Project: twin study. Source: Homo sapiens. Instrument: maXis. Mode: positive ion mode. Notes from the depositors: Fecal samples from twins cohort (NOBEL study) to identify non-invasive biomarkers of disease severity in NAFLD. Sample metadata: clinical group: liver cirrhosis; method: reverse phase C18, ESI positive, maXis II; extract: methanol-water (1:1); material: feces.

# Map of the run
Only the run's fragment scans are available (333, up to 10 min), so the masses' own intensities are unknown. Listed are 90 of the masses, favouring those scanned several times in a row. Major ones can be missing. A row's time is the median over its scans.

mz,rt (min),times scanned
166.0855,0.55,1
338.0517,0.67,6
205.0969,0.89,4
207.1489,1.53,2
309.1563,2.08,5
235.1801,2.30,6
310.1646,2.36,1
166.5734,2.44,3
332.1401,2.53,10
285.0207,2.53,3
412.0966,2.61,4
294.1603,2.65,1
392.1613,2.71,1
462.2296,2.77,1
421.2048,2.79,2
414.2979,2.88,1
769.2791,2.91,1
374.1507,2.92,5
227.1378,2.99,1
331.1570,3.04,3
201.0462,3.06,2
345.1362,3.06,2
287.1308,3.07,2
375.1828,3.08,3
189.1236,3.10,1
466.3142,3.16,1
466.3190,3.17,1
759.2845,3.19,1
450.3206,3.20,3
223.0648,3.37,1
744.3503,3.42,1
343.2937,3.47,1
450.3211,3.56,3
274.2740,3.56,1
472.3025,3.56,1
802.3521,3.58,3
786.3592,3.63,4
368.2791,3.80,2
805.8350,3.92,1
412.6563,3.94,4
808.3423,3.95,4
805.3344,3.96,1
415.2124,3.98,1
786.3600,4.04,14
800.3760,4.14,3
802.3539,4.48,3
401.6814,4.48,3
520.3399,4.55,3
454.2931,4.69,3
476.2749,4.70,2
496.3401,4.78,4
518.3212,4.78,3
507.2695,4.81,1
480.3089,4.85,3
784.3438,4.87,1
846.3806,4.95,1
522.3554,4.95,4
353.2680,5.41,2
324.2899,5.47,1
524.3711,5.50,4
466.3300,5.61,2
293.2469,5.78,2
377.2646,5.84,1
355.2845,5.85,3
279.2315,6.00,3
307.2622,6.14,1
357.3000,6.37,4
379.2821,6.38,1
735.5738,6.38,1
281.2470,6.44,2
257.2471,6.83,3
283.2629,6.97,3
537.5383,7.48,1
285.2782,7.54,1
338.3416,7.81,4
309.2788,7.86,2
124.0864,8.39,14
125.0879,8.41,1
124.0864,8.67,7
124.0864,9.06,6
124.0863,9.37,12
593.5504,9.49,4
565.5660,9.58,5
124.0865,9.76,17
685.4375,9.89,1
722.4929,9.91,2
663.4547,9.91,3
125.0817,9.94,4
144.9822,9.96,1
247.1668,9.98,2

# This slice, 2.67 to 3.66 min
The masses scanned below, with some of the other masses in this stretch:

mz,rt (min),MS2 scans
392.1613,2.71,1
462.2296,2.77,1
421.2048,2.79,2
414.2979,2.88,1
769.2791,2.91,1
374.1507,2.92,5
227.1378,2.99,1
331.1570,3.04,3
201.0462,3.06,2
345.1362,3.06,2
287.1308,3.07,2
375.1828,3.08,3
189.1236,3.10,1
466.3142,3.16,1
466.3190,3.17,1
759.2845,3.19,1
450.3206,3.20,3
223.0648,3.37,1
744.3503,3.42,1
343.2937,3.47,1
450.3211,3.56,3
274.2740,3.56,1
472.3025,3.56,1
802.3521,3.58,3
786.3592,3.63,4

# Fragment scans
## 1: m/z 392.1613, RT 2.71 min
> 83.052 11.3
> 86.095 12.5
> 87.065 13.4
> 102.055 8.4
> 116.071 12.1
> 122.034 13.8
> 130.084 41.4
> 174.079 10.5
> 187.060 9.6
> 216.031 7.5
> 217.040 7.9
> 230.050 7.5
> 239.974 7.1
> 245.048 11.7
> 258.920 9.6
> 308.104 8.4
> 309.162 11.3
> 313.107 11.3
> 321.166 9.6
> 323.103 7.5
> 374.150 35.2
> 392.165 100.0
Losses from the precursor: H2O to 374.150. Small ions: 122.034 C5H4N3O+, 116.071 C5H10NO2+, 102.055 C4H8NO2+. No confident formula. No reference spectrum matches.

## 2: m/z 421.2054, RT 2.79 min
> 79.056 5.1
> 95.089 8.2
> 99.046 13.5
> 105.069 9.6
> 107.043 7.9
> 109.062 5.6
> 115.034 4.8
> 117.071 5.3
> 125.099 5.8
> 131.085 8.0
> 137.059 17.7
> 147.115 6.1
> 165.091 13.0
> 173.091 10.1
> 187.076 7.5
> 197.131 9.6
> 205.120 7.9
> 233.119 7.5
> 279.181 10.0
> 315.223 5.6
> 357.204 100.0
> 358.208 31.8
Small ions: 173.091 C7H13N2O3+, 131.085 C10H11+, 105.069 C8H9+. No confident formula. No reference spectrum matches.

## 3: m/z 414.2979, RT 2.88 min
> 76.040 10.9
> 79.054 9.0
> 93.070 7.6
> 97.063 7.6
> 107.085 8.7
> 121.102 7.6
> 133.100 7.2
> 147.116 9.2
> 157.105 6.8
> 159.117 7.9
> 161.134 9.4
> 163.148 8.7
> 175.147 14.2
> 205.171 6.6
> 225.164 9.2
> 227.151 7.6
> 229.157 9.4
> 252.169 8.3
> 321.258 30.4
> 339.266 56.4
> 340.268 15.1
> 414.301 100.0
Best ion formula, uncertain: C26H40NO3+. Likely class: Steroids and steroid derivatives.
Peaks: m/z 76.040 C2H6NO2+; m/z 79.054 C6H7+; m/z 93.070 C7H9+; m/z 107.085 C8H11+; m/z 133.100 C10H13+; m/z 147.116 C11H15+; m/z 159.117 C12H15+; m/z 163.148 C12H19+; m/z 175.147 C13H19+; m/z 225.164 C17H21+; m/z 229.157 C16H21O+; m/z 321.258 C24H33+ loss of C2H7NO3; m/z 339.266 C24H35O+ loss of C2H5NO2; m/z 414.301 precursor

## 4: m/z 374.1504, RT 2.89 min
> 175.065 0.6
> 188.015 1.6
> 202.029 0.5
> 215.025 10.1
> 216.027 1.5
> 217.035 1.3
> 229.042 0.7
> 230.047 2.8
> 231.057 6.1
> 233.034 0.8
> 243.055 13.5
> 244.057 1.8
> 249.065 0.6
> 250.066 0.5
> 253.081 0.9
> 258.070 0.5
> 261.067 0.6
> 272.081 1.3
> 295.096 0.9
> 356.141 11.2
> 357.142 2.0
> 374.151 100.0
Tentatively N-acetylciprofloxacin, CC(=O)N1CCN(c2cc3c(cc2F)c(=O)c(C(=O)O)cn3C2CC2)CC1 or a related isomer (C19H20FN3O4, [M+H]+). Likely class: Quinolines and derivatives.
Structure candidates for C19H20FN3O4 [M+H]+, most likely first: N-acetylciprofloxacin, CC(=O)N1CCN(c2cc3c(cc2F)c(=O)c(C(=O)O)cn3C2CC2)CC1: 0.39; something else: 0.61
Peaks: m/z 230.047 C12H7FN2O2+•; m/z 231.057 C12H8FN2O2+; m/z 233.034 C11H6FN2O3+; m/z 249.065 C12H10FN2O3+; m/z 261.067 C13H10FN2O3+; m/z 295.096 C18H15O4+ loss of CH6FN3; m/z 356.141 C19H19FN3O3+ loss of H2O; m/z 374.151 precursor

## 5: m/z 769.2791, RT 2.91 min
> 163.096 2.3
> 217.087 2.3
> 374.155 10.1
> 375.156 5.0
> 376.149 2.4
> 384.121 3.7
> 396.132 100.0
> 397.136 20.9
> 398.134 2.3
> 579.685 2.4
Appears at about the same time as scan 4, and together they fit one molecule, C19H20FN3O4, as [M+H]+ there and [2M+Na]+ here. So this ion is probably C38H40F2N6NaO8+.

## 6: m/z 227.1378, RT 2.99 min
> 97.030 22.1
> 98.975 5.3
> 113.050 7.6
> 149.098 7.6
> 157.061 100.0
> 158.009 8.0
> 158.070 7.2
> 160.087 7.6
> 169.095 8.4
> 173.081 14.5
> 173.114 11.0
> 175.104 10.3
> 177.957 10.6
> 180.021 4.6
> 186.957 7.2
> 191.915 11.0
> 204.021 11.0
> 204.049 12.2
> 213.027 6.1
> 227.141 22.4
The ion is C11H19N2O3+. This scan alone may not settle the call.

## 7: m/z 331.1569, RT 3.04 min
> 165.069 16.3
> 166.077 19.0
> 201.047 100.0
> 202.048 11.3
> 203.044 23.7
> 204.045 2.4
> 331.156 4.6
Likely 2-[4-[(4-chlorophenyl)-phenylmethyl]piperazin-1-yl]ethanol, OCCN1CCN(C(c2ccccc2)c2ccc(Cl)cc2)CC1 (C19H23ClN2O, [M+H]+). Likely class: Benzene and substituted derivatives.
Structure candidates for C19H23ClN2O [M+H]+, most likely first: 2-[4-[(4-chlorophenyl)-phenylmethyl]piperazin-1-yl]ethanol, OCCN1CCN(C(c2ccccc2)c2ccc(Cl)cc2)CC1: 0.74; something else: 0.26
Peaks: m/z 165.069 C13H9+; m/z 166.077 C13H10+•; m/z 201.047 C13H10Cl+; m/z 331.156 precursor

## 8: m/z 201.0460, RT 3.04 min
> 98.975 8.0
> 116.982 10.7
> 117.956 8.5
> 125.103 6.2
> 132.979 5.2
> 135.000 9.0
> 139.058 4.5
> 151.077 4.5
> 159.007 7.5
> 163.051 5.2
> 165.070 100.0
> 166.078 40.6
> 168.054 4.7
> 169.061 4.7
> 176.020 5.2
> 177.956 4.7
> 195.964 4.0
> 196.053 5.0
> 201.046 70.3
Ion C13H10Cl+, likely [M+H]+ of C13H9Cl; structure open.
Structure candidates for C13H11ClO [M+H-H2O]+, most likely first: 4-Chlorobenzhydrol, OC(c1ccccc1)c1ccc(Cl)cc1: 0.17; something else: 0.83
Peaks: m/z 135.000 C8H4Cl+ loss of C5H6; m/z 165.070 C13H9+ loss of HCl; m/z 166.078 C13H10+•; m/z 201.046 precursor

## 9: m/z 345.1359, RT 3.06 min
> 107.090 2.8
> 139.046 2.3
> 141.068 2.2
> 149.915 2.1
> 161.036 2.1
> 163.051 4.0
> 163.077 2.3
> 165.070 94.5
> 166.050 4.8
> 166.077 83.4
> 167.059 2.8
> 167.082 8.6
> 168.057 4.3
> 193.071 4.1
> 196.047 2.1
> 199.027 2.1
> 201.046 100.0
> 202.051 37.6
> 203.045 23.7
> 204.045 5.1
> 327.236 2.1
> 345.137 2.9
Likely De(carboxymethoxy) cetirizine acetic acid, O=C(O)CN1CCN(C(c2ccccc2)c2ccc(Cl)cc2)CC1 (C19H21ClN2O2, [M+H]+). Likely class: Benzene and substituted derivatives.
Structure candidates for C19H21ClN2O2 [M+H]+, most likely first: De(carboxymethoxy) cetirizine acetic acid, O=C(O)CN1CCN(C(c2ccccc2)c2ccc(Cl)cc2)CC1: 0.77; something else: 0.23
Peaks: m/z 163.051 C7H12ClO2+; m/z 165.070 C13H9+; m/z 166.077 C13H10+•; m/z 168.057 C9H11ClN+; m/z 201.046 C13H10Cl+; m/z 345.137 precursor

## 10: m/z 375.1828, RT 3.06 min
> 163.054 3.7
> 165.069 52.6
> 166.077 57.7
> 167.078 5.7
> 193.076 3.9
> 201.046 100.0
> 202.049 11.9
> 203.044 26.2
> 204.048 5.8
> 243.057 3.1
[M+H]+ of Hydroxyzine (C21H27ClN2O2); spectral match. OCCOCCN1CCN(C(c2ccccc2)c2ccc(Cl)cc2)CC1. Compound class: Benzene and substituted derivatives.
Peaks: m/z 165.069 C13H9+; m/z 166.077 C13H10+•; m/z 201.046 C13H10Cl+

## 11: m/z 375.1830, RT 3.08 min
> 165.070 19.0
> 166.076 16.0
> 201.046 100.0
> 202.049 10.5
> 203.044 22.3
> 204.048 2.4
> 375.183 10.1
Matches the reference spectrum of Hydroxyzine. Formula C21H27ClN2O2, ion [M+H]+, structure OCCOCCN1CCN(C(c2ccccc2)c2ccc(Cl)cc2)CC1. Class: Benzene and substituted derivatives.
Peaks: m/z 165.070 C13H9+; m/z 201.046 C13H10Cl+; m/z 375.183 precursor

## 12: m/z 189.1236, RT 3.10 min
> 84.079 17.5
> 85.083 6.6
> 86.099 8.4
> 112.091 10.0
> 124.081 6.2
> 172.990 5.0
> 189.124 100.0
Ion C8H17N2O3+, likely [M+H]+ of C8H16N2O3; structure open.

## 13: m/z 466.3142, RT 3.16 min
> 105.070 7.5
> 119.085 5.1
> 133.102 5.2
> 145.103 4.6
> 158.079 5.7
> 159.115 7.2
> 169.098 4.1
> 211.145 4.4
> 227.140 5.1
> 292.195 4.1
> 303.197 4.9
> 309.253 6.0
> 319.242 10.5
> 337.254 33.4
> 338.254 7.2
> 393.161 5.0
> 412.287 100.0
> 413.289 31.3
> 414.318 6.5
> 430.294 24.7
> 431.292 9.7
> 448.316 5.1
The ion is C26H44NO6+. This scan alone may not settle the call.

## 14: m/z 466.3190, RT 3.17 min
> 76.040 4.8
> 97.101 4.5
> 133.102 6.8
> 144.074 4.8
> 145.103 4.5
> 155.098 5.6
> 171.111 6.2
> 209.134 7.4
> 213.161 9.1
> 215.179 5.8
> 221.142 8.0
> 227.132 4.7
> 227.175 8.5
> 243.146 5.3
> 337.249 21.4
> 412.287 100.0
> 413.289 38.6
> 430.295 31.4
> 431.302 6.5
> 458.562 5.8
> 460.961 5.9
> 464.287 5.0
The ion is C26H44NO6+. This scan alone may not settle the call.

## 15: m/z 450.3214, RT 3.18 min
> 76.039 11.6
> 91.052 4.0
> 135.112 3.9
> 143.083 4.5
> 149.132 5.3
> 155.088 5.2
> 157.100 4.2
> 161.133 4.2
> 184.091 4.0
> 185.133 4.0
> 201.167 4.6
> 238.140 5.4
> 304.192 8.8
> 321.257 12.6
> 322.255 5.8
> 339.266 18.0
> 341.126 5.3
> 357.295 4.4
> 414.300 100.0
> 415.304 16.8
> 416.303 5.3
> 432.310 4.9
[M+H]+ of C26H43NO5: Glycoursodeoxycholic acid, CC(CCC(=O)NCC(=O)O)C1CCC2C3C(O)CC4CC(O)CCC4(C)C3CCC12C, or an isomer much like it. Likely class: Steroids and steroid derivatives.
Peaks: m/z 76.039 C2H6NO2+; m/z 149.132 C11H17+; m/z 157.100 C12H13+; m/z 304.192 C18H26NO3+; m/z 321.257 C24H33+; m/z 339.266 C24H35O+; m/z 414.300 C26H40NO3+ loss of 2 H2O; m/z 432.310 C26H42NO4+ loss of H2O

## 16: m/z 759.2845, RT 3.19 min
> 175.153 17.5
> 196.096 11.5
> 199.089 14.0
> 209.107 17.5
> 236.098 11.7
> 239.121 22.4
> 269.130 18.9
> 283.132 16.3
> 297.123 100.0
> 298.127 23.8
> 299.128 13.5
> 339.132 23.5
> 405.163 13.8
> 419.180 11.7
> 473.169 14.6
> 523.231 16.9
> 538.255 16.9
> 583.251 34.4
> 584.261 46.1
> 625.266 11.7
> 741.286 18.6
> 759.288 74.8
Losses from the precursor: C6H8O6 to 583.251. No confident formula. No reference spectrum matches.

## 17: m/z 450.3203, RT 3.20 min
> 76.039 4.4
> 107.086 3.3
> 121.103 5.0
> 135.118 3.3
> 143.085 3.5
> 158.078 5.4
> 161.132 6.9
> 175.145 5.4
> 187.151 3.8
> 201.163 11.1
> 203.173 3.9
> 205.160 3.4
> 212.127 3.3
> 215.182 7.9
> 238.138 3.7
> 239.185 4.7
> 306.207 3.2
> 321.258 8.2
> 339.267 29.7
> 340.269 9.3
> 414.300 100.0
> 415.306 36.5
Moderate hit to Glycoursodeoxycholic acid, CC(CCC(O)=NCC(=O)O)C1CCC2C3C(O)CC4CC(O)CCC4(C)C3CCC12C; C26H43NO5 as [M+H]+. The formula is firmer than the structure. The isomer glycodeoxycholic acid (CC(CCC(=O)NCC(=O)O)C1CCC2C3CCC4CC(O)CCC4(C)C3CC(O)C12C) fits about as well. (Lipids and lipid-like molecules / Steroids and steroid derivatives).
Peaks: m/z 161.132 C12H17+; m/z 201.163 C15H21+; m/z 212.127 C11H18NO3+; m/z 321.258 C24H33+; m/z 339.267 C24H35O+; m/z 414.300 C26H40NO3+ loss of 2 H2O

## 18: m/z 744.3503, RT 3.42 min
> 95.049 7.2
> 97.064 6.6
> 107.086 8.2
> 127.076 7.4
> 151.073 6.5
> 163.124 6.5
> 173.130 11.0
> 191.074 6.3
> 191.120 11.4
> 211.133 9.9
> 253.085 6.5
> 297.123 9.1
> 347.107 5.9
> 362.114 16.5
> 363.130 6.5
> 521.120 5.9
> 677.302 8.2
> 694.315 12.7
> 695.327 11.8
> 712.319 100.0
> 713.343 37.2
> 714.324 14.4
Best ion formula, uncertain: C41H50N3O10+. This scan alone may not settle the call.
Structure candidates, most likely first: COC1C=COC2(C)Oc3c(C)c(O)c4c(O)c(c5c(nc6cc(C)ccn65)c4c3C2=O)NC(=O)C(C)=CC=CC(C)C(O)C(C)C(O)C(C)C(O)C1C as [M+H]+: 0.28; COC1C=COC2(C)Oc3c(C)c(O)c4c(O)c(c5c([nH]c6cc(C)cc[n+]65)c4c3C2=O)NC(=O)C(C)=CC=CC(C)C(O)C(C)C(O)C(C)C(O)C1C as [M]+: 0.03; something else: 0.69
Peaks: m/z 95.049 C6H7O+; m/z 97.064 C6H9O+; m/z 107.086 C8H11+; m/z 127.076 C7H11O2+; m/z 211.133 C12H19O3+; m/z 253.085 C16H13O3+; m/z 297.123 C17H17N2O3+; m/z 521.120 C26H21N2O10+; m/z 677.302 C37H45N2O10+ loss of C4H5N; m/z 712.319 C40H46N3O9+ loss of CH4O

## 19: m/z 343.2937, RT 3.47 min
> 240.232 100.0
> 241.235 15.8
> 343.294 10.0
The ion is C19H39N2O3+. Likely class: Carboxylic acids and derivatives.
Peaks: m/z 240.232 C15H30NO+; m/z 343.294 precursor

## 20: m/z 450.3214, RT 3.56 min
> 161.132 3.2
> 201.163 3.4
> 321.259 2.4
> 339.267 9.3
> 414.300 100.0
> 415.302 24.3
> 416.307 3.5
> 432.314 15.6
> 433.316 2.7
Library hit: Glycoursodeoxycholic acid; C26H43NO5; [M+H]+; CC(CCC(O)=NCC(=O)O)C1CCC2C3C(O)CC4CC(O)CCC4(C)C3CCC12C. Ambiguous: Glycohyodeoxycholic acid (CC(CCC(=O)NCC(=O)O)C1CCC2C3CC(O)C4CC(O)CCC4(C)C3CCC12C) fits too. Compound class: Lipids and lipid-like molecules / Steroids and steroid derivatives.
Peaks: m/z 201.163 C15H21+; m/z 339.267 C24H35O+; m/z 414.300 C26H40NO3+ loss of 2 H2O

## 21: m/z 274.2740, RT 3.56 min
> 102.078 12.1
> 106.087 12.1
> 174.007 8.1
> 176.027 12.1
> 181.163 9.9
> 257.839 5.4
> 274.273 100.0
The ion is C16H36NO2+.

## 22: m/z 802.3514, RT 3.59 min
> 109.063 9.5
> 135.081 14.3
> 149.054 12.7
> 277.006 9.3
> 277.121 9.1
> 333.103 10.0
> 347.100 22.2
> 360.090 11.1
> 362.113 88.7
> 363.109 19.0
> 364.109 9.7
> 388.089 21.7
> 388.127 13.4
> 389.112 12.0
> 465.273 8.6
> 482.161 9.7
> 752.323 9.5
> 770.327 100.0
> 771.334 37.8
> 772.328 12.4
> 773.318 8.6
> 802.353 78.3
Best ion formula, uncertain: C43H52N3O12+. Likely class: Macrolactams.
Structure candidates for C43H51N3O12 [M+H]+, most likely first: COC1C=COC2(C)Oc3c(C)c(O)c4c(O)c(c5c(nc6cc(C)ccn65)c4c3C2=O)NC(=O)C(CO)=CC=CC(C)C(O)C(C)C(O)C(C)C(OC(C)=O)C1C: 0.21; COC1C=COC2(C)Oc3c(C)c(O)c4c(O)c(c5c(nc6cc(C)ccn65)c4c3C2=O)NC(=O)C(C)=CC=CC(C)C(O)C(CO)C(O)C(C)C(OC(C)=O)C1C: 0.09; COC1C=COC2(C)Oc3c(C)c(O)c4c(O)c(c5c(nc6cc(C)ccn65)c4c3C2=O)NC(=O)C(C)=CC=CC(C)C(O)C(C)(O)C(O)C(C)C(OC(C)=O)C1C: 0.04; COC1C=COC2(C)Oc3c(C)c(O)c4c(O)c(c5c(nc6cc(C)ccn65)c4c3C2=O)NC(=O)C2(C)OC2C=CC(C)C(O)C(C)C(O)C(C)C(OC(C)=O)C1C: 0.04; something else: 0.62
Peaks: m/z 135.081 C9H11O+; m/z 277.121 C19H17O2+; m/z 347.100 C20H15N2O4+; m/z 360.090 C14H18NO10+; m/z 362.113 C20H16N3O4+; m/z 388.127 C22H18N3O4+; m/z 389.112 C22H17N2O5+; m/z 465.273 C28H37N2O4+; m/z 482.161 C29H24NO6+; m/z 770.327 C42H48N3O11+ loss of CH4O; m/z 771.334 C42H49N3O11+•; m/z 802.353 precursor

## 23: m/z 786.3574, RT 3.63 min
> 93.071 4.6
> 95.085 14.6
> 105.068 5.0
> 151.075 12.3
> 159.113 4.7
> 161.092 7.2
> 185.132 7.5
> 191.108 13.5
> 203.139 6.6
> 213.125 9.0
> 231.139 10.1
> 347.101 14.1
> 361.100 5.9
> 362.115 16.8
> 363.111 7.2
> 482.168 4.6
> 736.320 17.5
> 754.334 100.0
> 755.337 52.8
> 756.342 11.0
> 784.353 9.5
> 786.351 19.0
[M+H]+ of C43H51N3O11; probably Rifaximin, COC1C=COC2(C)Oc3c(C)c(O)c4c(O)c(c5c(nc6cc(C)ccn65)c4c3C2=O)NC(=O)C(C)=CC=CC(C)C(O)C(C)C(O)C(C)C(OC(C)=O)C1C or a near isomer.
Structure candidates for C43H51N3O11 [M+H]+, most likely first: Rifaximin, COC1C=COC2(C)Oc3c(C)c(O)c4c(O)c(c5c(nc6cc(C)ccn65)c4c3C2=O)NC(=O)C(C)=CC=CC(C)C(O)C(C)C(O)C(C)C(OC(C)=O)C1C: 0.47; COC1C=COC2(C)Oc3c(C)c(O)c4c(c3C2=O)C(N)=C(Nc2ccccc2)C(=NC(=O)C(C)=CC=CC(C)C(O)C(C)C(O)C(C)C(OC(C)=O)C1C)C4=O: 0.24; CCc1ccn2c(c1)nc1c3c4c5cc(O)c3c(O)c(c12)NC(=O)C(C)=CC=CC(C)C(O)C(C)C(O)C(C)C(OC(C)=O)C(C)C(OC)C=COC(C)(O5)C4=O: 0.04; something else: 0.25
Peaks: m/z 93.071 C7H9+; m/z 95.085 C7H11+; m/z 151.075 C9H11O2+; m/z 161.092 C6H13N2O3+; m/z 185.132 C14H17+; m/z 203.139 C9H19N2O3+; m/z 347.101 C20H15N2O4+; m/z 362.115 C25H16NO2+; m/z 363.111 C24H15N2O2+; m/z 482.168 C28H24N3O5+; m/z 736.320 C42H46N3O9+; m/z 754.334 C42H48N3O10+ loss of CH4O; m/z 755.337 C42H49N3O10+•; m/z 786.351 precursor

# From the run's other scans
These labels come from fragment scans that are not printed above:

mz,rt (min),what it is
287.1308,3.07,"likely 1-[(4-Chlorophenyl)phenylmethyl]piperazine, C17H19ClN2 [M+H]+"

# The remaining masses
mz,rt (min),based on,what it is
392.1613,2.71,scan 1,unlabelled
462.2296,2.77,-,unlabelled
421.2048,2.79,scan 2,unlabelled
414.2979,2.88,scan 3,tentatively C26H40NO3+
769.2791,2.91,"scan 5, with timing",probably [2M+Na]+ of the molecule that gives 374.1507 (tentatively N-acetylciprofloxacin or an isomer)
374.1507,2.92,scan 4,"tentatively N-acetylciprofloxacin or an isomer, C19H20FN3O4 [M+H]+"
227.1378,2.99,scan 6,probably C11H19N2O3+
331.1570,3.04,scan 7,"likely 2-[4-[(4-chlorophenyl)-phenylmethyl]piperazin-1-yl]ethanol, C19H23ClN2O [M+H]+"
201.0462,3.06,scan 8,probably C13H9Cl [M+H]+
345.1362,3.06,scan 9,"likely De(carboxymethoxy) cetirizine acetic acid, C19H21ClN2O2 [M+H]+"
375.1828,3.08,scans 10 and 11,"putatively Hydroxyzine, C21H27ClN2O2 [M+H]+"
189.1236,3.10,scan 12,probably C8H16N2O3 [M+H]+
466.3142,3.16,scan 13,probably C26H44NO6+
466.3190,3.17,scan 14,probably C26H44NO6+
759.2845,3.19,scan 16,unlabelled
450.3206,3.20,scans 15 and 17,"Glycoursodeoxycholic acid or an isomer, C26H43NO5 [M+H]+"
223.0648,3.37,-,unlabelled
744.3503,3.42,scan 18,tentatively C41H50N3O10+
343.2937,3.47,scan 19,C19H39N2O3+
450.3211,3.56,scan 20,"putatively Glycoursodeoxycholic acid or an isomer, C26H43NO5 [M+H]+"
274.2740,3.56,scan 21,probably C16H36NO2+
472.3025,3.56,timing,probably [M+Na]+ of the molecule that gives 450.3211 (putatively Glycoursodeoxycholic acid or an isomer)
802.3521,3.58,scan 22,tentatively C43H52N3O12+
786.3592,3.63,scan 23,"likely Rifaximin or an isomer, C43H51N3O11 [M+H]+"

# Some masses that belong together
- At 2.92 min, 2 masses probably come from one molecule, tentatively N-acetylciprofloxacin or an isomer (C19H20FN3O4): 374.1507 [M+H]+ and 769.2791 [2M+Na]+.
- At 3.56 min, 2 masses probably come from one molecule, putatively Glycoursodeoxycholic acid or an isomer (C26H43NO5): 450.3211 [M+H]+ and 472.3025 [M+Na]+.